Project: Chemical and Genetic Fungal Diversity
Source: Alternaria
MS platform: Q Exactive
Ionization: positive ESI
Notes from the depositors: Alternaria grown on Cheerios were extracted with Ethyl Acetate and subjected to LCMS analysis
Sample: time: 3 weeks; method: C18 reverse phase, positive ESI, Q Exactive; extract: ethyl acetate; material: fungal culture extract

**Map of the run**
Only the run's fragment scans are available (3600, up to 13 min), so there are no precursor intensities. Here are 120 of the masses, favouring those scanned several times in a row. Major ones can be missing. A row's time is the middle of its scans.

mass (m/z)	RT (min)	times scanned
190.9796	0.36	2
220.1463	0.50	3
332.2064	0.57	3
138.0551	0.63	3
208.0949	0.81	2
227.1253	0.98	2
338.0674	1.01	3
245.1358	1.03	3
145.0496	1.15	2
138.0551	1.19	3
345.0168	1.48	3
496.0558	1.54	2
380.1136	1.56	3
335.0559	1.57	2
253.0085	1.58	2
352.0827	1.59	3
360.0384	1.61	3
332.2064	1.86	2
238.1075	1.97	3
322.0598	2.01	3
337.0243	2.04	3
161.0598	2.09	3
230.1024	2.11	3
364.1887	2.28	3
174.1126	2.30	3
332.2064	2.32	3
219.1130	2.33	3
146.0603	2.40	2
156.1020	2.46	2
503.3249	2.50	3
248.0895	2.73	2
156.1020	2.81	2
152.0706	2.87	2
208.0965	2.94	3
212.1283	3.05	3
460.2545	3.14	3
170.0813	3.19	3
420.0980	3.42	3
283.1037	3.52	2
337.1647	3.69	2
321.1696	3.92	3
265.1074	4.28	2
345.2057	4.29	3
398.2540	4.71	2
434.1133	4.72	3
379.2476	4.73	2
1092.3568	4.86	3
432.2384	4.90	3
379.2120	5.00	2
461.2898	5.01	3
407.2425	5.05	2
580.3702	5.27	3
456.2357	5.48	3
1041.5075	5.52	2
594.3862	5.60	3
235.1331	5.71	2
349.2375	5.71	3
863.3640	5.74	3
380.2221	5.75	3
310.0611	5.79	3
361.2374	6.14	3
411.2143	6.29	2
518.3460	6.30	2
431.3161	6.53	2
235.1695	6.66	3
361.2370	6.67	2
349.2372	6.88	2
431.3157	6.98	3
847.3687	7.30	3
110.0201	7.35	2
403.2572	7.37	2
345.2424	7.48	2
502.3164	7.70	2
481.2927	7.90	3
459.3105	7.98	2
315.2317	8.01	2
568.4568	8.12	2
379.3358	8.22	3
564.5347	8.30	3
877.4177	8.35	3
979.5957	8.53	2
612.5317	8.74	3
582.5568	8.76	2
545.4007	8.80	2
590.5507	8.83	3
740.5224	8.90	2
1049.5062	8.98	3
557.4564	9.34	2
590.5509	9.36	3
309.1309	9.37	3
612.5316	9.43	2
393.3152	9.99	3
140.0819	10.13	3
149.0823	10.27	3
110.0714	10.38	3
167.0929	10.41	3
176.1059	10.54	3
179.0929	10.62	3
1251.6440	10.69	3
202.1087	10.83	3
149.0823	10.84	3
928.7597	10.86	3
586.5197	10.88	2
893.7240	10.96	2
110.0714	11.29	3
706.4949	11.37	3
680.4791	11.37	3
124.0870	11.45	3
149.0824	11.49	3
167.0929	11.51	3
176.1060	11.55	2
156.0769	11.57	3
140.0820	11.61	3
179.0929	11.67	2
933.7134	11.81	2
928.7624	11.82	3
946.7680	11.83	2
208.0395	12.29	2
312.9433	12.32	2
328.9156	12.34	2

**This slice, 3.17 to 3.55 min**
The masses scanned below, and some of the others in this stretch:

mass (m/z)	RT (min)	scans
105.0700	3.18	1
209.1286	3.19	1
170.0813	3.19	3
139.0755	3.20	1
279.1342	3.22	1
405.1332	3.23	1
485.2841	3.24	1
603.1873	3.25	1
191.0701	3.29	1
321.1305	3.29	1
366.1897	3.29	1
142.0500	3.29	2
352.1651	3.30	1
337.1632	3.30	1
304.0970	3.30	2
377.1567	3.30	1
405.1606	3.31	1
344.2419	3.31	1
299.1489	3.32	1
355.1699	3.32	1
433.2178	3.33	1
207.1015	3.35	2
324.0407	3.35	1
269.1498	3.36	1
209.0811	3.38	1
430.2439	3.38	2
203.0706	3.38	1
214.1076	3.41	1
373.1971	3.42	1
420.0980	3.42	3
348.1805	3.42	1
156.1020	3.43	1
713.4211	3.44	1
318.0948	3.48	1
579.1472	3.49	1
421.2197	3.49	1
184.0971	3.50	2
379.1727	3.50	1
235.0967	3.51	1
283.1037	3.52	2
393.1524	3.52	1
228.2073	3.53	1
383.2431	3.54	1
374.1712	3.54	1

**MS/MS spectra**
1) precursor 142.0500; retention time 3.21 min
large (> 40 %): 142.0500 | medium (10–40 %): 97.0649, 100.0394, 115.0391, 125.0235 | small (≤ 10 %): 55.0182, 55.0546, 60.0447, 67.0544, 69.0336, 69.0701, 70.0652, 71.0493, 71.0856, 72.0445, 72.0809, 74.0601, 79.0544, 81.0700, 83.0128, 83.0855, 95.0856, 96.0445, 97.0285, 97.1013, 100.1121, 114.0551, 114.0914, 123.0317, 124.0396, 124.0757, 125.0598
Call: Ion formula C6H8NO3+; adduct and structure open.
Peak formulas, by exact mass:
55.0182 C3H3O+ (loss of C3H5NO2)
55.0546 C4H7+ (loss of C2HNO3)
60.0447 C2H6NO+ (loss of C4H2O2)
67.0544 C5H7+ (loss of CHNO3)
69.0336 C4H5O+ (loss of C2H3NO2)
70.0652 C4H8N+ (loss of C2O3)
71.0493 C4H7O+ (loss of C2HNO2)
72.0445 C3H6NO+ (loss of C3H2O2)
83.0128 C4H3O2+ (loss of C2H5NO)
96.0445 C5H6NO+ (loss of CH2O2)
97.0285 C5H5O2+ (loss of CH3NO)
100.0394 C4H6NO2+ (loss of C2H2O)
114.0551 C5H8NO2+ (loss of CO)
115.0391 C5H7O3+ (loss of HCN)
124.0396 C6H6NO2+ (loss of H2O)
125.0235 C6H5O3+ (loss of NH3)
142.0500 precursor

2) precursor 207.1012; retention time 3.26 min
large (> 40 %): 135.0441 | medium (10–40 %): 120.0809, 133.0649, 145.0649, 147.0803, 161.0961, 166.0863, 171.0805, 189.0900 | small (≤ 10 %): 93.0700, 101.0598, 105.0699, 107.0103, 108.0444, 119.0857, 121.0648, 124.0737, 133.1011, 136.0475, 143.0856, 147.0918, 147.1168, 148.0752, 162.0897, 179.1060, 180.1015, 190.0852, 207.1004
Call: Candidate ion formulas, none certain: C12H15O3+ 0.86. Under C12H15O3+: assigned product ions: 179.1060 C11H15O2+, 171.0805 C12H11O+, 161.0961 C11H13O+, 147.0803 C10H11O+, 145.0649 C10H9O+, 143.0856 C11H11+, 135.0441 C8H7O2+, 133.1011 C10H13+, 133.0649 C9H9O+, 121.0648 C8H9O+, 119.0857 C9H11+, 105.0699 C8H9+, 101.0598 C5H9O2+, 93.0700 C7H9+. Losses from the precursor: H2O to 189.0900, 2 H2O to 171.0805, CH2O2 to 161.0961, C2H4O2 to 147.0803.

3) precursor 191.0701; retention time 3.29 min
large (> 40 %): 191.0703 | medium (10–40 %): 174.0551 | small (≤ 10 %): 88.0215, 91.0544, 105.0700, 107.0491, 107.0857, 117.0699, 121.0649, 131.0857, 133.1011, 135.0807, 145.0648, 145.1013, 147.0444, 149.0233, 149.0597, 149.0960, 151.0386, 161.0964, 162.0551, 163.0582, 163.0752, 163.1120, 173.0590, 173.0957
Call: Tentative composition C11H11O3+. This scan alone may not settle the call.

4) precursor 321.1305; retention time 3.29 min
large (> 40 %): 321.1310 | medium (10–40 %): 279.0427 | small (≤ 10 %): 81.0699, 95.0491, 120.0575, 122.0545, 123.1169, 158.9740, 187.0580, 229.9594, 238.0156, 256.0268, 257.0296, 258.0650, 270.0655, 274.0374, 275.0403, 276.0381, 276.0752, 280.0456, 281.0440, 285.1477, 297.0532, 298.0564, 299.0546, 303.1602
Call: By mass alone: 123.1169 C9H15+, 95.0491 C6H7O+, 81.0699 C6H9+.

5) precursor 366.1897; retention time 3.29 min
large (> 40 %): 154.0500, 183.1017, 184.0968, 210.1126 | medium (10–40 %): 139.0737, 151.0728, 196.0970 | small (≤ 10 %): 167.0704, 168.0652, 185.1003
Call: Tentative composition C19H28NO6+. This scan alone may not settle the call.
Peak formulas, by exact mass:
154.0500 C7H8NO3+
167.0704 C9H11O3+
168.0652 C8H10NO3+
183.1017 C10H15O3+
184.0968 C9H14NO3+
196.0970 C10H14NO3+
210.1126 C11H16NO3+

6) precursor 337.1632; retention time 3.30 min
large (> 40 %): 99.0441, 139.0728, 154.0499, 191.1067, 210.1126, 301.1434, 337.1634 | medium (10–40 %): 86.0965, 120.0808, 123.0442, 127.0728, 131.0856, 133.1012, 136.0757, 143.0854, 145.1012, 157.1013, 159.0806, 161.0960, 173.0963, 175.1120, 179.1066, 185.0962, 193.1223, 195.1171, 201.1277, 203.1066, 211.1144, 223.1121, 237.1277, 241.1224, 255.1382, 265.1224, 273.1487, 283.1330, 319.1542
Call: Losses from the precursor: 2 H2O to 301.1434. By mass alone: 157.1013 C12H13+, 145.1012 C11H13+, 143.0854 C11H11+, 136.0757 C8H10NO+, 133.1012 C10H13+, 131.0856 C10H11+, 123.0442 C7H7O2+, 120.0808 C8H10N+, 99.0441 C5H7O2+, 86.0965 C5H12N+. Often a marker: 136.0757 (tyrosine immonium), 86.0965 (leucine or isoleucine immonium); isomers are possible.

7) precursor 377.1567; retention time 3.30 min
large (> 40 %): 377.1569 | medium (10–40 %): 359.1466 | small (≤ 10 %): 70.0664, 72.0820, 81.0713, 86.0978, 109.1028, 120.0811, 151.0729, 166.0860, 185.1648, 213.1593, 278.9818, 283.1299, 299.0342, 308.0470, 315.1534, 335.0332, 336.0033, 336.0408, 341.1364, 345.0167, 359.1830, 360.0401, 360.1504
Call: Losses from the precursor: H2O to 359.1466. By mass alone: 120.0811 C8H10N+.

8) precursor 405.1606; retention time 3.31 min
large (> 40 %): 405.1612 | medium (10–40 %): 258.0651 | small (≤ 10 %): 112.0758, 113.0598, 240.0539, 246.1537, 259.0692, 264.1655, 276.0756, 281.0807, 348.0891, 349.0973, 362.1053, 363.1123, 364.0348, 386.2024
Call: Losses from the precursor: C4H8 to 349.0973. By mass alone: 113.0598 C6H9O2+, 112.0758 C6H10NO+.

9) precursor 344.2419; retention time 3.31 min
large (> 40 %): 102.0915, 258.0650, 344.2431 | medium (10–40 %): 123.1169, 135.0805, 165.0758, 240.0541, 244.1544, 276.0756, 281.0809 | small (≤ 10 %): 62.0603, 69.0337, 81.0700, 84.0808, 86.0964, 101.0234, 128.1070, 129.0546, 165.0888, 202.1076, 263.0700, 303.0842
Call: Likely formula C18H33NO5 ([M+H]+, ion C18H34NO5+). This scan alone may not settle the call.
Peak formulas, by exact mass:
62.0603 C2H8NO+
69.0337 C4H5O+
81.0700 C6H9+
84.0808 C5H10N+
86.0964 C5H12N+
101.0234 C4H5O3+
102.0915 C5H12NO+
123.1169 C9H15+
128.1070 C7H14NO+
129.0546 C6H9O3+
135.0805 C9H11O+
165.0758 C6H13O5+
202.1076 C9H16NO4+
244.1544 C12H22NO4+
344.2431 precursor

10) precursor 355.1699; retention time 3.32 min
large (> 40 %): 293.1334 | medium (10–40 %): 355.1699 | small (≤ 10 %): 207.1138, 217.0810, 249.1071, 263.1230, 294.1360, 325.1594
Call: Tentative composition C12H24N6NaO5+.
Ranked candidates for C12H24N6O5 [M+Na]+:
COCN(COC)c1nc(NCO)nc(N(COC)COC)n1 (20%)
COCNc1nc(N(CO)COC)nc(N(COC)COC)n1 (15%)
other (65%)
Peak formulas, by exact mass:
249.1071 C8H14N6NaO2+
263.1230 C9H16N6NaO2+ (loss of C3H8O3)
293.1334 C10H18N6NaO3+ (loss of C2H6O2)
325.1594 C11H22N6NaO4+ (loss of CH2O)
355.1699 precursor

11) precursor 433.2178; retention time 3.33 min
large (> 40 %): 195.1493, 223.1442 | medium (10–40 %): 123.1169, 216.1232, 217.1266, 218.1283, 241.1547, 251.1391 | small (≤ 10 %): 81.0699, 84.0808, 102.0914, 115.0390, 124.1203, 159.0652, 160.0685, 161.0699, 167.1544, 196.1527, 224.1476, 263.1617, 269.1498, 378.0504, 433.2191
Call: By mass alone: 167.1544 C10H19N2+, 159.0652 C7H11O4+, 123.1169 C9H15+, 115.0390 C5H7O3+, 84.0808 C5H10N+, 81.0699 C6H9+.

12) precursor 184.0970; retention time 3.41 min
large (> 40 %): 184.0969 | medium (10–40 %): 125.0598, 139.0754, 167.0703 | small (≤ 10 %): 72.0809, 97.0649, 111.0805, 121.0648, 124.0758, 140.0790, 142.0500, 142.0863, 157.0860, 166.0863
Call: Ion formula C9H14NO3+; adduct and structure open.
Peak formulas, by exact mass:
72.0809 C4H10N+
97.0649 C6H9O+ (loss of C3H5NO2)
111.0805 C7H11O+ (loss of C2H3NO2)
121.0648 C8H9O+ (loss of CH5NO2)
124.0758 C7H10NO+ (loss of C2H4O2)
125.0598 C7H9O2+ (loss of C2H5NO)
139.0754 C8H11O2+ (loss of CH3NO)
142.0500 C6H8NO3+ (loss of C3H6)
142.0863 C7H12NO2+ (loss of C2H2O)
157.0860 C8H13O3+ (loss of HCN)
166.0863 C9H12NO2+ (loss of H2O)
167.0703 C9H11O3+ (loss of NH3)
184.0969 precursor

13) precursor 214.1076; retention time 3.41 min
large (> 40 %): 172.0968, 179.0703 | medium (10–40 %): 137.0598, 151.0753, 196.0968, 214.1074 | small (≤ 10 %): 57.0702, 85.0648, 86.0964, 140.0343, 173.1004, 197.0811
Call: Likely formula C10H15NO4 ([M+H]+, ion C10H16NO4+).
Peak formulas, by exact mass:
57.0702 C4H9+
85.0648 C5H9O+
86.0964 C5H12N+
137.0598 C8H9O2+ (loss of C2H7NO2)
140.0343 C6H6NO3+ (loss of C4H10O)
151.0753 C9H11O2+ (loss of CH5NO2)
172.0968 C8H14NO3+ (loss of C2H2O)
179.0703 C10H11O3+ (loss of H2O + NH3)
196.0968 C10H14NO3+ (loss of H2O)
197.0811 C10H13O4+ (loss of NH3)
214.1074 precursor

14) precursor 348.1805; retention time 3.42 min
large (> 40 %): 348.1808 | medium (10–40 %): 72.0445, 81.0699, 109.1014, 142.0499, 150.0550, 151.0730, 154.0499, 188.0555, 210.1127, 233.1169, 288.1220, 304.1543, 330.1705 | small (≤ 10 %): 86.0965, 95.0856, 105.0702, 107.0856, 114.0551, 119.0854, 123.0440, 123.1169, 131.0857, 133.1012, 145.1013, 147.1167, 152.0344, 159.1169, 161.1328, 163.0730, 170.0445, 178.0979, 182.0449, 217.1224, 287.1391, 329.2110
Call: Likely formula C19H25NO5 ([M+H]+, ion C19H26NO5+).
Peak formulas, by exact mass:
72.0445 C3H6NO+
81.0699 C6H9+
86.0965 C5H12N+
95.0856 C7H11+
105.0702 C8H9+
107.0856 C8H11+
109.1014 C8H13+
114.0551 C5H8NO2+
119.0854 C9H11+
123.0440 C7H7O2+
123.1169 C9H15+
131.0857 C10H11+
133.1012 C10H13+
142.0499 C6H8NO3+
145.1013 C11H13+
147.1167 C11H15+
150.0550 C8H8NO2+
152.0344 C7H6NO3+
154.0499 C7H8NO3+
159.1169 C12H15+
161.1328 C12H17+
170.0445 C7H8NO4+
182.0449 C8H8NO4+
188.0555 C7H10NO5+
210.1127 C11H16NO3+
217.1224 C14H17O2+
233.1169 C14H17O3+
304.1543 C17H22NO4+ (loss of C2H4O)
330.1705 C19H24NO4+ (loss of H2O)
348.1808 precursor

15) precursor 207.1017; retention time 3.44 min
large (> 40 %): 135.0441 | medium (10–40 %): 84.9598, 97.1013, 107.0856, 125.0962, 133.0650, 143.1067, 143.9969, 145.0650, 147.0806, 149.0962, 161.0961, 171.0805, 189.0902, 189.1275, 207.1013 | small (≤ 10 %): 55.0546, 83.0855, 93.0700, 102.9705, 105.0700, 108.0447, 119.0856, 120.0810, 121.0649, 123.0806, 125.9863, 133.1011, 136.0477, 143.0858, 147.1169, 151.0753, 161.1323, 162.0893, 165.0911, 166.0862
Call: Ion formula C12H15O3+; adduct and structure open.
Peak formulas, by exact mass:
55.0546 C4H7+
83.0855 C6H11+
93.0700 C7H9+
105.0700 C8H9+
107.0856 C8H11+
119.0856 C9H11+ (loss of C3H4O3)
121.0649 C8H9O+ (loss of C4H6O2)
123.0806 C8H11O+ (loss of C4H4O2)
125.0962 C8H13O+ (loss of C4H2O2)
133.0650 C9H9O+ (loss of C3H6O2)
133.1011 C10H13+ (loss of C2H2O3)
135.0441 C8H7O2+ (loss of C4H8O)
143.0858 C11H11+ (loss of CH2O2 + H2O)
145.0650 C10H9O+ (loss of C2H6O2)
147.0806 C10H11O+ (loss of C2H4O2)
149.0962 C10H13O+ (loss of C2H2O2)
151.0753 C9H11O2+ (loss of C3H4O)
161.0961 C11H13O+ (loss of CH2O2)
165.0911 C10H13O2+ (loss of C2H2O)
171.0805 C12H11O+ (loss of 2 H2O)
189.0902 C12H13O2+ (loss of H2O)
207.1013 precursor

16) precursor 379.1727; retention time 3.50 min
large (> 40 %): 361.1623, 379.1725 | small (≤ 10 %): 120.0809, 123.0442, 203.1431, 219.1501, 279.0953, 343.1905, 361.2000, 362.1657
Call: Likely formula C18H28O7 ([M+Na]+, ion C18H28NaO7+).
Peak formulas, by exact mass:
123.0442 C7H7O2+
203.1431 C14H19O+
361.1623 C18H26NaO6+ (loss of H2O)
379.1725 precursor

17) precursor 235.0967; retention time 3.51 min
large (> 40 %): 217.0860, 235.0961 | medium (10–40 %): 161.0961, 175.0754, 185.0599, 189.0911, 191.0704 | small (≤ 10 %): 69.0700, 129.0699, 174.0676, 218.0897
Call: Ion formula C13H15O4+; adduct and structure open.
Peak formulas, by exact mass:
69.0700 C5H9+
129.0699 C10H9+
161.0961 C11H13O+ (loss of C2H2O3)
175.0754 C11H11O2+ (loss of C2H4O2)
185.0599 C12H9O2+
189.0911 C12H13O2+ (loss of CH2O2)
191.0704 C11H11O3+ (loss of C2H4O)
217.0860 C13H13O3+ (loss of H2O)
235.0961 precursor

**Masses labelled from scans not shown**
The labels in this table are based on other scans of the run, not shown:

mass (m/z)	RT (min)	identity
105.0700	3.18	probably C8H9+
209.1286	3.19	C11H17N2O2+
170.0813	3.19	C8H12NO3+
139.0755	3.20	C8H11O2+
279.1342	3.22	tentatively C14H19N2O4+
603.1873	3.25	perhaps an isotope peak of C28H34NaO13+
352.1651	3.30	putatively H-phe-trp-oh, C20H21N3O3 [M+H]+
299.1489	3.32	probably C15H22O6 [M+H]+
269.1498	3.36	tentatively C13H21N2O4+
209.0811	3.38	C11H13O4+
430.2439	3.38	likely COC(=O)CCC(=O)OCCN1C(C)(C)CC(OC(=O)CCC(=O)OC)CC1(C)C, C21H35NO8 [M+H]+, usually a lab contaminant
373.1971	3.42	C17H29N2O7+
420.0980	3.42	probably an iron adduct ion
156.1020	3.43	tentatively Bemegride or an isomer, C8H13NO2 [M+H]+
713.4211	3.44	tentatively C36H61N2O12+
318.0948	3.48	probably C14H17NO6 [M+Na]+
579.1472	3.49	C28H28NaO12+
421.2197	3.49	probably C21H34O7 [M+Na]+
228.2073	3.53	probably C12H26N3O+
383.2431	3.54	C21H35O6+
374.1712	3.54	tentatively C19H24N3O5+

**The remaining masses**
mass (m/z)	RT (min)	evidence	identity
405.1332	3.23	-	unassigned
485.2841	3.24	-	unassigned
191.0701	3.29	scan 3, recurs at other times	tentatively C11H11O3+ (perhaps background, or a peak's tail)
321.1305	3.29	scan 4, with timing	probably [M+Na]+ of the molecule that gives 299.1489 (C15H22O6)
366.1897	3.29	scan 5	tentatively C19H28NO6+
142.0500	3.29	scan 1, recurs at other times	C6H8NO3+ (perhaps background, or a peak's tail)
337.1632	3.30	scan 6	unassigned
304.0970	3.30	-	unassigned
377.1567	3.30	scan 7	unassigned
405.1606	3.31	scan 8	unassigned
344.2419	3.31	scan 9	probably C18H33NO5 [M+H]+
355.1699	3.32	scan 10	tentatively C12H24N6NaO5+
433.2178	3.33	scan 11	unassigned
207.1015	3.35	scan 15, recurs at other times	C12H15O3+ (perhaps background, or a peak's tail)
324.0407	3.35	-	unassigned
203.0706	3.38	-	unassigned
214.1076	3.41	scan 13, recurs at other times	probably C10H15NO4 [M+H]+ (perhaps background, or a peak's tail)
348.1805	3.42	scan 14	probably C19H25NO5 [M+H]+
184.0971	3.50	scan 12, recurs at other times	C9H14NO3+ (perhaps background, or a peak's tail)
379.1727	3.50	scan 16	probably C18H28O7 [M+Na]+
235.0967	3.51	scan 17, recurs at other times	C13H15O4+ (perhaps background, or a peak's tail)
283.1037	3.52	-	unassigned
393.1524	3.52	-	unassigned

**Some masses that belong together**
- At 3.32 min, 2 masses probably come from one molecule, C15H22O6: 299.1489 [M+H]+ and 321.1305 [M+Na]+.